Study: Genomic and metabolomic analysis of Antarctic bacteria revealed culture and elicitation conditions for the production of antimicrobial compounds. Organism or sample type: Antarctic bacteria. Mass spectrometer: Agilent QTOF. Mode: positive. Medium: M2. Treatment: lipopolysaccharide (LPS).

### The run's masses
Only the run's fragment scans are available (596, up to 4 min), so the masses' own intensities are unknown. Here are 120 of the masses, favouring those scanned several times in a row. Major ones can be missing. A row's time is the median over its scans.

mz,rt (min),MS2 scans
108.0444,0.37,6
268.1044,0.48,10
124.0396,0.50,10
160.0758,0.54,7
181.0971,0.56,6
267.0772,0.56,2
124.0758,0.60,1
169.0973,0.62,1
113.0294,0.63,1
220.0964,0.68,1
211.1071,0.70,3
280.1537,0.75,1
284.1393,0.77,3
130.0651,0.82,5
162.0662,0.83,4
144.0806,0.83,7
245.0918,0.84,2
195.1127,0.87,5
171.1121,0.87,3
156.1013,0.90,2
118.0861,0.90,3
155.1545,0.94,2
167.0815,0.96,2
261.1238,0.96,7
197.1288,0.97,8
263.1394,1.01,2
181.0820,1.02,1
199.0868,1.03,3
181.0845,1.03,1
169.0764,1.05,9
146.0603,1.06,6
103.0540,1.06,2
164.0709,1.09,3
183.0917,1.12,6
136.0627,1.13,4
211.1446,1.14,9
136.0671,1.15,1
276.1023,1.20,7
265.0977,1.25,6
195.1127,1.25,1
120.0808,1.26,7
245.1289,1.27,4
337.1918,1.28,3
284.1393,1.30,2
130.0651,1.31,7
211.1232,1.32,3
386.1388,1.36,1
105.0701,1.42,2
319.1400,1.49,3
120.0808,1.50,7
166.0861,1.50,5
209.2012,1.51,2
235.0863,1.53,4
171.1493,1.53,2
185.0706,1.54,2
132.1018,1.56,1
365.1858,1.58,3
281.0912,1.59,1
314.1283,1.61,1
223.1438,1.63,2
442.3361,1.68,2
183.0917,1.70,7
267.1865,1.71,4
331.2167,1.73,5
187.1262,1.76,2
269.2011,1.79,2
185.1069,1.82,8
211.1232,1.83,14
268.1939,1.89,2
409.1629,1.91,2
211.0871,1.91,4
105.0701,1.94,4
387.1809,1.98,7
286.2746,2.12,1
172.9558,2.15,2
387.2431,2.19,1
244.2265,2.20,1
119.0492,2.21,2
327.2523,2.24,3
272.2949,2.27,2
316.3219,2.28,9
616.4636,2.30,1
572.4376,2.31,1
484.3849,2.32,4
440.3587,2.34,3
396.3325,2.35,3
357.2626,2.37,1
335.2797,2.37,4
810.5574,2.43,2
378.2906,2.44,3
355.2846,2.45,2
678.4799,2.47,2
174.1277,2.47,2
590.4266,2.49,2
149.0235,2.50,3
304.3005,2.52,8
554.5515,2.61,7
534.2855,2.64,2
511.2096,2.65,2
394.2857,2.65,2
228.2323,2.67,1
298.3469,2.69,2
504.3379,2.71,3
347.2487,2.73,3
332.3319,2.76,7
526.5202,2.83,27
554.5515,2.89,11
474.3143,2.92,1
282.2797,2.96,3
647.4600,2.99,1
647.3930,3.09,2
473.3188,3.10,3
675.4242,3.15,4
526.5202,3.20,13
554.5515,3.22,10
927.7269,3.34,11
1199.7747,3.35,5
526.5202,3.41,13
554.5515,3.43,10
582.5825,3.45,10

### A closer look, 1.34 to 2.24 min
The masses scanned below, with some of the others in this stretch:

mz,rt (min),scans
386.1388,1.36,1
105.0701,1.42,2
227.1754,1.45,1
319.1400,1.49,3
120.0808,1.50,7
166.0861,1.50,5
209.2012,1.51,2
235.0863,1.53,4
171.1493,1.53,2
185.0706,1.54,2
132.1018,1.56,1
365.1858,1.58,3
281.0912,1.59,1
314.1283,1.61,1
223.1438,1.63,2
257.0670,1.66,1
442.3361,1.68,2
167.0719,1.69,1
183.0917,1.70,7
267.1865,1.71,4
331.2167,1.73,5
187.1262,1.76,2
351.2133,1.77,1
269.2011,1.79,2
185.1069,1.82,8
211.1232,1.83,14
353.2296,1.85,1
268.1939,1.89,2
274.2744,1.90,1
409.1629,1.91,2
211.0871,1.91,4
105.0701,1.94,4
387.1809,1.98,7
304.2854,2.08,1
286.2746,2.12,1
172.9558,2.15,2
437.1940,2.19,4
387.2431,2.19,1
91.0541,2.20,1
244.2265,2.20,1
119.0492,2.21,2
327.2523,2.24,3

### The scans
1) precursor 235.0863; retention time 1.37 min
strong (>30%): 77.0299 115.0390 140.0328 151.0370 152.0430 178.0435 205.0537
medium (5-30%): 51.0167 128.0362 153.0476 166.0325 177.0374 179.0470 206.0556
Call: Composition C15H11N2O+; not identified further. This scan alone may not settle the call. Some main peaks are unassigned, so the spectrum may be mixed.

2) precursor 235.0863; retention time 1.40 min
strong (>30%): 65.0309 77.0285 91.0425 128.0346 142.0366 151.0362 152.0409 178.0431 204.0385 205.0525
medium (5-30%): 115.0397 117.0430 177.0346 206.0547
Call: Ion formula probably C15H11N2O+. This scan alone may not settle the call. Some main peaks are unassigned, so the spectrum may be mixed.

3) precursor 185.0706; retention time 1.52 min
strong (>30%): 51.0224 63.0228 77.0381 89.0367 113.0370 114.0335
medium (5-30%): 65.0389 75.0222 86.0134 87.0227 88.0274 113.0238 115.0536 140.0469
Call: Ion C11H9N2O+, likely [M+H]+ of C11H8N2O; structure open. Confidence 0.87.
Peak formulas, by exact mass:
51.0224 C4H3+
63.0228 C5H3+
65.0389 C5H5+
77.0381 C6H5+
89.0367 C7H5+
113.0370 C9H5+
115.0536 C9H7+

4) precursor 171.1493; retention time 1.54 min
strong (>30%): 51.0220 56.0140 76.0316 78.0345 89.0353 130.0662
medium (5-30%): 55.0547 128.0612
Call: Ion C9H19N2O+, likely [M+H]+ of C9H18N2O; structure open. This scan alone may not settle the call. Confidence 0.89.
Peak formulas, by exact mass:
51.0220 C4H3+
55.0547 C4H7+
56.0140 C2H2NO+
78.0345 C5H4N+
Candidates for C9H18N2O [M+H]+, with the chance of each:
3-Cyclohexyl-1,1-dimethylurea, CN(C)C(=O)NC1CCCCC1, p=0.41
other, p=0.59

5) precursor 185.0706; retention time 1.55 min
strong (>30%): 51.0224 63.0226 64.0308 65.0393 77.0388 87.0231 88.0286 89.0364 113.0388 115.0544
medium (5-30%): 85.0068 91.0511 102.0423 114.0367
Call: Ion C11H9N2O+, likely [M+H]+ of C11H8N2O; structure open. Confidence 0.87.
Peak formulas, by exact mass:
51.0224 C4H3+
63.0226 C5H3+
65.0393 C5H5+
77.0388 C6H5+
113.0388 C9H5+
115.0544 C9H7+

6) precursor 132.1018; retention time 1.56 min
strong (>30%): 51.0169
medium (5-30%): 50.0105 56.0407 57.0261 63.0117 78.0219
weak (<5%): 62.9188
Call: Ion formula probably C6H14NO2+. Some main peaks are unassigned, so the spectrum may be mixed.

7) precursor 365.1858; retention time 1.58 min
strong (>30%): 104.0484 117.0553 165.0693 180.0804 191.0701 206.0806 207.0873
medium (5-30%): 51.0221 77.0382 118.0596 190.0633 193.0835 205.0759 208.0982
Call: Ion C22H25N2O3+, likely [M+H]+ of C22H24N2O3; structure open. Confidence 0.89.
Peak formulas, by exact mass:
51.0221 C4H3+
77.0382 C6H5+
104.0484 C7H6N+
117.0553 C5H9O3+
165.0693 C13H9+
180.0804 C13H10N+
190.0633 C14H8N+
191.0701 C11H11O3+
193.0835 C11H13O3+
205.0759 C14H9N2+
206.0806 C11H12NO3+

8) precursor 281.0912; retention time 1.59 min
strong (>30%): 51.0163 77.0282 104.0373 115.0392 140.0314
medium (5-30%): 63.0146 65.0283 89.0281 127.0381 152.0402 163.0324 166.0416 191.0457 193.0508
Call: Composition C16H13N2O3+; not identified further. This scan alone may not settle the call. Some main peaks are unassigned, so the spectrum may be mixed.

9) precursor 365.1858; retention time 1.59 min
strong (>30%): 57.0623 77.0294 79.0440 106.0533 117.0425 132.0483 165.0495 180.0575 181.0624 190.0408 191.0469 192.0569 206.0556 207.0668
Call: Ion C22H25N2O3+, likely [M+H]+ of C22H24N2O3; structure open. This scan alone may not settle the call. Confidence 0.86.

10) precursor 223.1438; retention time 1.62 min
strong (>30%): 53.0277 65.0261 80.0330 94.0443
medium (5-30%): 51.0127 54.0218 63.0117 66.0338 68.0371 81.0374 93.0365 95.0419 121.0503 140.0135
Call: Ion formula probably C12H19N2O2+. This scan alone may not settle the call. Some main peaks are unassigned, so the spectrum may be mixed.

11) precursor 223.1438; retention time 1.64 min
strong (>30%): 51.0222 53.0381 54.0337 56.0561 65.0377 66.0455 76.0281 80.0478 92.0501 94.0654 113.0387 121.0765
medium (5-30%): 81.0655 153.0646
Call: Ion formula probably C12H19N2O2+. This scan alone may not settle the call. Confidence 0.73.
Peak formulas, by exact mass:
51.0222 C4H3+
53.0381 C4H5+
54.0337 C3H4N+
65.0377 C5H5+
80.0478 C5H6N+
92.0501 C6H6N+
94.0654 C6H8N+
113.0387 C9H5+
121.0765 C7H9N2+
153.0646 C7H9N2O2+

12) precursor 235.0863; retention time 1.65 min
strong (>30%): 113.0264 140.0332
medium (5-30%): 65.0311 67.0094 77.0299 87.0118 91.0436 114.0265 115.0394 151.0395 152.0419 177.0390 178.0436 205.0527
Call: Ion formula probably C15H11N2O+. This scan alone may not settle the call. Some main peaks are unassigned, so the spectrum may be mixed.

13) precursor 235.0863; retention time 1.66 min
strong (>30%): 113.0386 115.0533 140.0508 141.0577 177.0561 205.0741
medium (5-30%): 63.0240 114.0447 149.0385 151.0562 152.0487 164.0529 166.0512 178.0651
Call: Ion C15H11N2O+, likely [M+H]+ of C15H10N2O; structure open. Confidence 0.72.
Peak formulas, by exact mass:
63.0240 C5H3+
113.0386 C9H5+
115.0533 C9H7+
152.0487 C11H6N+
178.0651 C13H8N+
205.0741 C14H9N2+

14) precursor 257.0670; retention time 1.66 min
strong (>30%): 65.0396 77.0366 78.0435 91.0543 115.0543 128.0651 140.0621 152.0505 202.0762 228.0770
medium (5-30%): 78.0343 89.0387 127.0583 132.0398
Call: Composition C15H10N2NaO+; not identified further. Another ion of the same compound would help confirm this.

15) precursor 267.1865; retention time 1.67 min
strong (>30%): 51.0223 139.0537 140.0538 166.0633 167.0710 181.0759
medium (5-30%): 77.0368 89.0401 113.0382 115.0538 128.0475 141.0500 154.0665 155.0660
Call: Likely calcium adduct ion: CaC14H29NO+. Confidence 0.55.

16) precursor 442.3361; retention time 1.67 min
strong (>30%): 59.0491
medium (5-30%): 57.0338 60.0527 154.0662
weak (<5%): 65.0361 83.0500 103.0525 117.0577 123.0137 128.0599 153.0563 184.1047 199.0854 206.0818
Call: By mass alone: 59.0491 C3H7O+, 57.0338 C3H5O+.

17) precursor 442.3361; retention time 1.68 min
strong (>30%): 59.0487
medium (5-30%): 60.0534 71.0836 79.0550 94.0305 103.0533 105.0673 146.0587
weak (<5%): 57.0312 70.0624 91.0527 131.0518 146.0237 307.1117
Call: By mass alone: 79.0550 C6H7+, 59.0487 C3H7O+.

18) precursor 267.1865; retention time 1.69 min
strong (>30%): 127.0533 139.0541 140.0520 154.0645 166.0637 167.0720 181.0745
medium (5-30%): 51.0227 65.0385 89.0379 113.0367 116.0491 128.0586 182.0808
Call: Likely calcium adduct ion: CaC14H29NO+. Confidence 0.55.

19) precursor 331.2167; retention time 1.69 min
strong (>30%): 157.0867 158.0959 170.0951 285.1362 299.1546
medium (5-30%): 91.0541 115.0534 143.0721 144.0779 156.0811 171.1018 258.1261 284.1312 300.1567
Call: [M]+ of C23H27N2; best candidate, uncertain: CN1C(=CC2=[N+](C)c3ccccc3C2(C)C)C(C)(C)c2ccccc21. Confidence 0.59.
Peak formulas, by exact mass:
91.0541 C7H7+
115.0534 C9H7+
156.0811 C11H10N+
158.0959 C11H12N+
170.0951 C12H12N+
258.1261 C19H16N+
Candidates for C23H27N2 [M]+, with the chance of each:
CN1C(=CC2=[N+](C)c3ccccc3C2(C)C)C(C)(C)c2ccccc21, p=0.59
other, p=0.41

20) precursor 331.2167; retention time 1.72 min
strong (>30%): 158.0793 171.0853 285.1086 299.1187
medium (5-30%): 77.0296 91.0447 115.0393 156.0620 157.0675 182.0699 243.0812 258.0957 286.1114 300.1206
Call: Ion formula probably C23H27N2+. This scan alone may not settle the call. Some main peaks are unassigned, so the spectrum may be mixed.

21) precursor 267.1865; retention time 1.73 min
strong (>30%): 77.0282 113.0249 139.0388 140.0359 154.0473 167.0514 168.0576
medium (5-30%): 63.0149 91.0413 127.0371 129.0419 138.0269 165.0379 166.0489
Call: Ion formula probably C18H23N2+. This scan alone may not settle the call. Some main peaks are unassigned, so the spectrum may be mixed.

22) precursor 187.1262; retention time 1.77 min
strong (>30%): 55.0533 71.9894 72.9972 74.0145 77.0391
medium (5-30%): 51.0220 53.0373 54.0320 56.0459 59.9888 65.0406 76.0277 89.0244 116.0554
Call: Ion C9H19N2S+, likely [M+H]+ of C9H18N2S; structure open. This scan alone may not settle the call. Confidence 0.85.
Peak formulas, by exact mass:
51.0220 C4H3+
53.0373 C4H5+
55.0533 C4H7+
59.9888 CH2NS+
71.9894 C2H2NS+
77.0391 C6H5+

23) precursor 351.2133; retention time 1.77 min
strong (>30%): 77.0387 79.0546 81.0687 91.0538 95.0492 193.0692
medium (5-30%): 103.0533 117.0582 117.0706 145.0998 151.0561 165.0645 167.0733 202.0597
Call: By mass alone: 79.0546 C6H7+, 77.0387 C6H5+.

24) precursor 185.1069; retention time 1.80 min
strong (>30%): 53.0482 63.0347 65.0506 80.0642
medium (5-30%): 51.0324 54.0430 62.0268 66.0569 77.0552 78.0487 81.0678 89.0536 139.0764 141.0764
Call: Composition C12H13N2+; not identified further. This scan alone may not settle the call. Some main peaks are unassigned, so the spectrum may be mixed.

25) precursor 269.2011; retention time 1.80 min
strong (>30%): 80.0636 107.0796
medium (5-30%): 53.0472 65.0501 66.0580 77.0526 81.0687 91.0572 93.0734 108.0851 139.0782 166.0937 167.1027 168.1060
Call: Composition C18H25N2+; not identified further. This scan alone may not settle the call. Some main peaks are unassigned, so the spectrum may be mixed.

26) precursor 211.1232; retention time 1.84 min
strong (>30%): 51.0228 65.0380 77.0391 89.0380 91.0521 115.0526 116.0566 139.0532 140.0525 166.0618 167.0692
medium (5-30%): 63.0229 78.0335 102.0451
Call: Ion C14H15N2+, likely [M+H]+ of C14H14N2; structure open. Confidence 0.87.
Peak formulas, by exact mass:
51.0228 C4H3+
63.0229 C5H3+
65.0380 C5H5+
77.0391 C6H5+
78.0335 C5H4N+
89.0380 C7H5+
115.0526 C9H7+
139.0532 C11H7+
Candidates for C14H14N2 [M+H]+, with the chance of each:
N,N-diphenylaziridin-1-amine, c1ccc(N(c2ccccc2)N2CC2)cc1, p=0.07
2-ethenyl-1,1-diphenylhydrazine, C=CNN(c1ccccc1)c1ccccc1, p=0.05
other, p=0.88

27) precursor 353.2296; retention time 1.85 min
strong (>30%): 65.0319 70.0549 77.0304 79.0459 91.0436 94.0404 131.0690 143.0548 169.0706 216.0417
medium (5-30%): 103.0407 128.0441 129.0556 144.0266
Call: Ion formula probably C20H33O5+. This scan alone may not settle the call. Some main peaks are unassigned, so the spectrum may be mixed.

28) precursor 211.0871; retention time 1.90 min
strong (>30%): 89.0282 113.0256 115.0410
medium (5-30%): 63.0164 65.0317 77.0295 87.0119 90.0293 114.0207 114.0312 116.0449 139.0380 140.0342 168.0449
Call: Ion formula probably C13H11N2O+. This scan alone may not settle the call. Some main peaks are unassigned, so the spectrum may be mixed.

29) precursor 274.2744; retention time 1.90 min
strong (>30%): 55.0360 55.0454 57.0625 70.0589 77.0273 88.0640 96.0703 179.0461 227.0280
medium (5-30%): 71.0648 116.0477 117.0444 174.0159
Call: Ion formula probably C16H36NO2+. This scan alone may not settle the call. Some main peaks are unassigned, so the spectrum may be mixed.

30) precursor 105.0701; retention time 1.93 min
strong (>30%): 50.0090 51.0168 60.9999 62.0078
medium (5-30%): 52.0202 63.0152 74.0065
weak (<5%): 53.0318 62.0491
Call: Composition C8H9+; not identified further. Some main peaks are unassigned, so the spectrum may be mixed.

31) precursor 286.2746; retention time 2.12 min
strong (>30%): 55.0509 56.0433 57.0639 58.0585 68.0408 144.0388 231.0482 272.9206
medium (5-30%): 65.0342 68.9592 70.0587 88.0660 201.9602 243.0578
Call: Composition C17H36NO2+; not identified further. This scan alone may not settle the call. Some main peaks are unassigned, so the spectrum may be mixed.

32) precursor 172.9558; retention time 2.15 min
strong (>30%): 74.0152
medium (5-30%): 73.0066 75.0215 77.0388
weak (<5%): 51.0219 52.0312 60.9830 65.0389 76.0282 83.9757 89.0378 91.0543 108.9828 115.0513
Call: Reads as inorganic or metal-containing ion. This scan alone may not settle the call. Confidence 0.78.

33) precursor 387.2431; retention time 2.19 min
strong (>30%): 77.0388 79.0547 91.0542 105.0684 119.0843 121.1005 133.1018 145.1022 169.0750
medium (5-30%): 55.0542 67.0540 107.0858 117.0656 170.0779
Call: By mass alone: 107.0858 C8H11+, 91.0542 C7H7+, 79.0547 C6H7+, 77.0388 C6H5+, 55.0542 C4H7+. Often a marker: 91.0542 (benzyl or tropylium); isomers are possible.

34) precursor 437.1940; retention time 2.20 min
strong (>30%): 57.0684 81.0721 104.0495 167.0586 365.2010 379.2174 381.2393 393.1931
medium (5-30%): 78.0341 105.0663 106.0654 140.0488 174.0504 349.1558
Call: Ion formula probably C24H30NaO6+. This scan alone may not settle the call. Some main peaks are unassigned, so the spectrum may be mixed.

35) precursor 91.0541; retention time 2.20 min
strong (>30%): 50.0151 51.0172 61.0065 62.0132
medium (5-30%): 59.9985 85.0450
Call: Ion formula probably C7H7+.

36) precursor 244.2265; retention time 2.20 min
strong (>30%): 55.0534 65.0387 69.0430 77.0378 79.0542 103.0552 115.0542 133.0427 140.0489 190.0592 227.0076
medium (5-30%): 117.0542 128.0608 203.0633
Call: Ion formula probably C14H30NO2+. This scan alone may not settle the call.

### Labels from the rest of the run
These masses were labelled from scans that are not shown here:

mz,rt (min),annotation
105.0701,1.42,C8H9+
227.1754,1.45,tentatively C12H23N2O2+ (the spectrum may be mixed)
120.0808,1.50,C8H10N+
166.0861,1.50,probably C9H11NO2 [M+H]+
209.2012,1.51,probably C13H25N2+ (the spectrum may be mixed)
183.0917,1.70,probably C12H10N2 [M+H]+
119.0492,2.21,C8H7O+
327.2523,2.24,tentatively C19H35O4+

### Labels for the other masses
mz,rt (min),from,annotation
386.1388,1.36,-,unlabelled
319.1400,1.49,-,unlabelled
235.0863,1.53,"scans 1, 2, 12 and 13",probably C15H10N2O [M+H]+
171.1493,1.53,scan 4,probably C9H18N2O [M+H]+
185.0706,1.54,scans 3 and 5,probably C11H8N2O [M+H]+
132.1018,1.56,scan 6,tentatively C6H14NO2+ (the spectrum may be mixed)
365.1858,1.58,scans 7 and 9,probably C22H24N2O3 [M+H]+
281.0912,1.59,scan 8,probably C16H13N2O3+ (the spectrum may be mixed)
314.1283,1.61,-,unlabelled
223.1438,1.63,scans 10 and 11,tentatively C12H19N2O2+ (the spectrum may be mixed)
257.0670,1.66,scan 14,probably C15H10N2NaO+
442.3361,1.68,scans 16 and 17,unlabelled
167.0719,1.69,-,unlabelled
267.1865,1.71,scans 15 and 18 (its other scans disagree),probably a calcium adduct ion
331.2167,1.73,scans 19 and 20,"tentatively CN1C(=CC2=[N+](C)c3ccccc3C2(C)C)C(C)(C)c2ccccc21, C23H27N2 [M]+, usually a lab contaminant"
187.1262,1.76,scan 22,probably C9H18N2S [M+H]+
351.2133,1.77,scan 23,unlabelled
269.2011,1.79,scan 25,probably C18H25N2+ (the spectrum may be mixed)
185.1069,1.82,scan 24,probably C12H13N2+ (the spectrum may be mixed)
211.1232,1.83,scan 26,probably C14H14N2 [M+H]+
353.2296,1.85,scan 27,tentatively C20H33O5+ (the spectrum may be mixed)
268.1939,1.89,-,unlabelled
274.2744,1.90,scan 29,tentatively C16H36NO2+ (the spectrum may be mixed)
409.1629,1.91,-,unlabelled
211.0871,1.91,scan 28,tentatively C13H11N2O+ (the spectrum may be mixed)
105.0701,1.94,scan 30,probably C8H9+ (the spectrum may be mixed)
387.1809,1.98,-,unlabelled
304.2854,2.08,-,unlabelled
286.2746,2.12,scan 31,probably C17H36NO2+ (the spectrum may be mixed)
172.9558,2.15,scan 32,probably an inorganic or metal-containing ion
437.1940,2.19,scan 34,tentatively C24H30NaO6+ (the spectrum may be mixed)
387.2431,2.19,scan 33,unlabelled
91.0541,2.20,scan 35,tentatively C7H7+
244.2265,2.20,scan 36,tentatively C14H30NO2+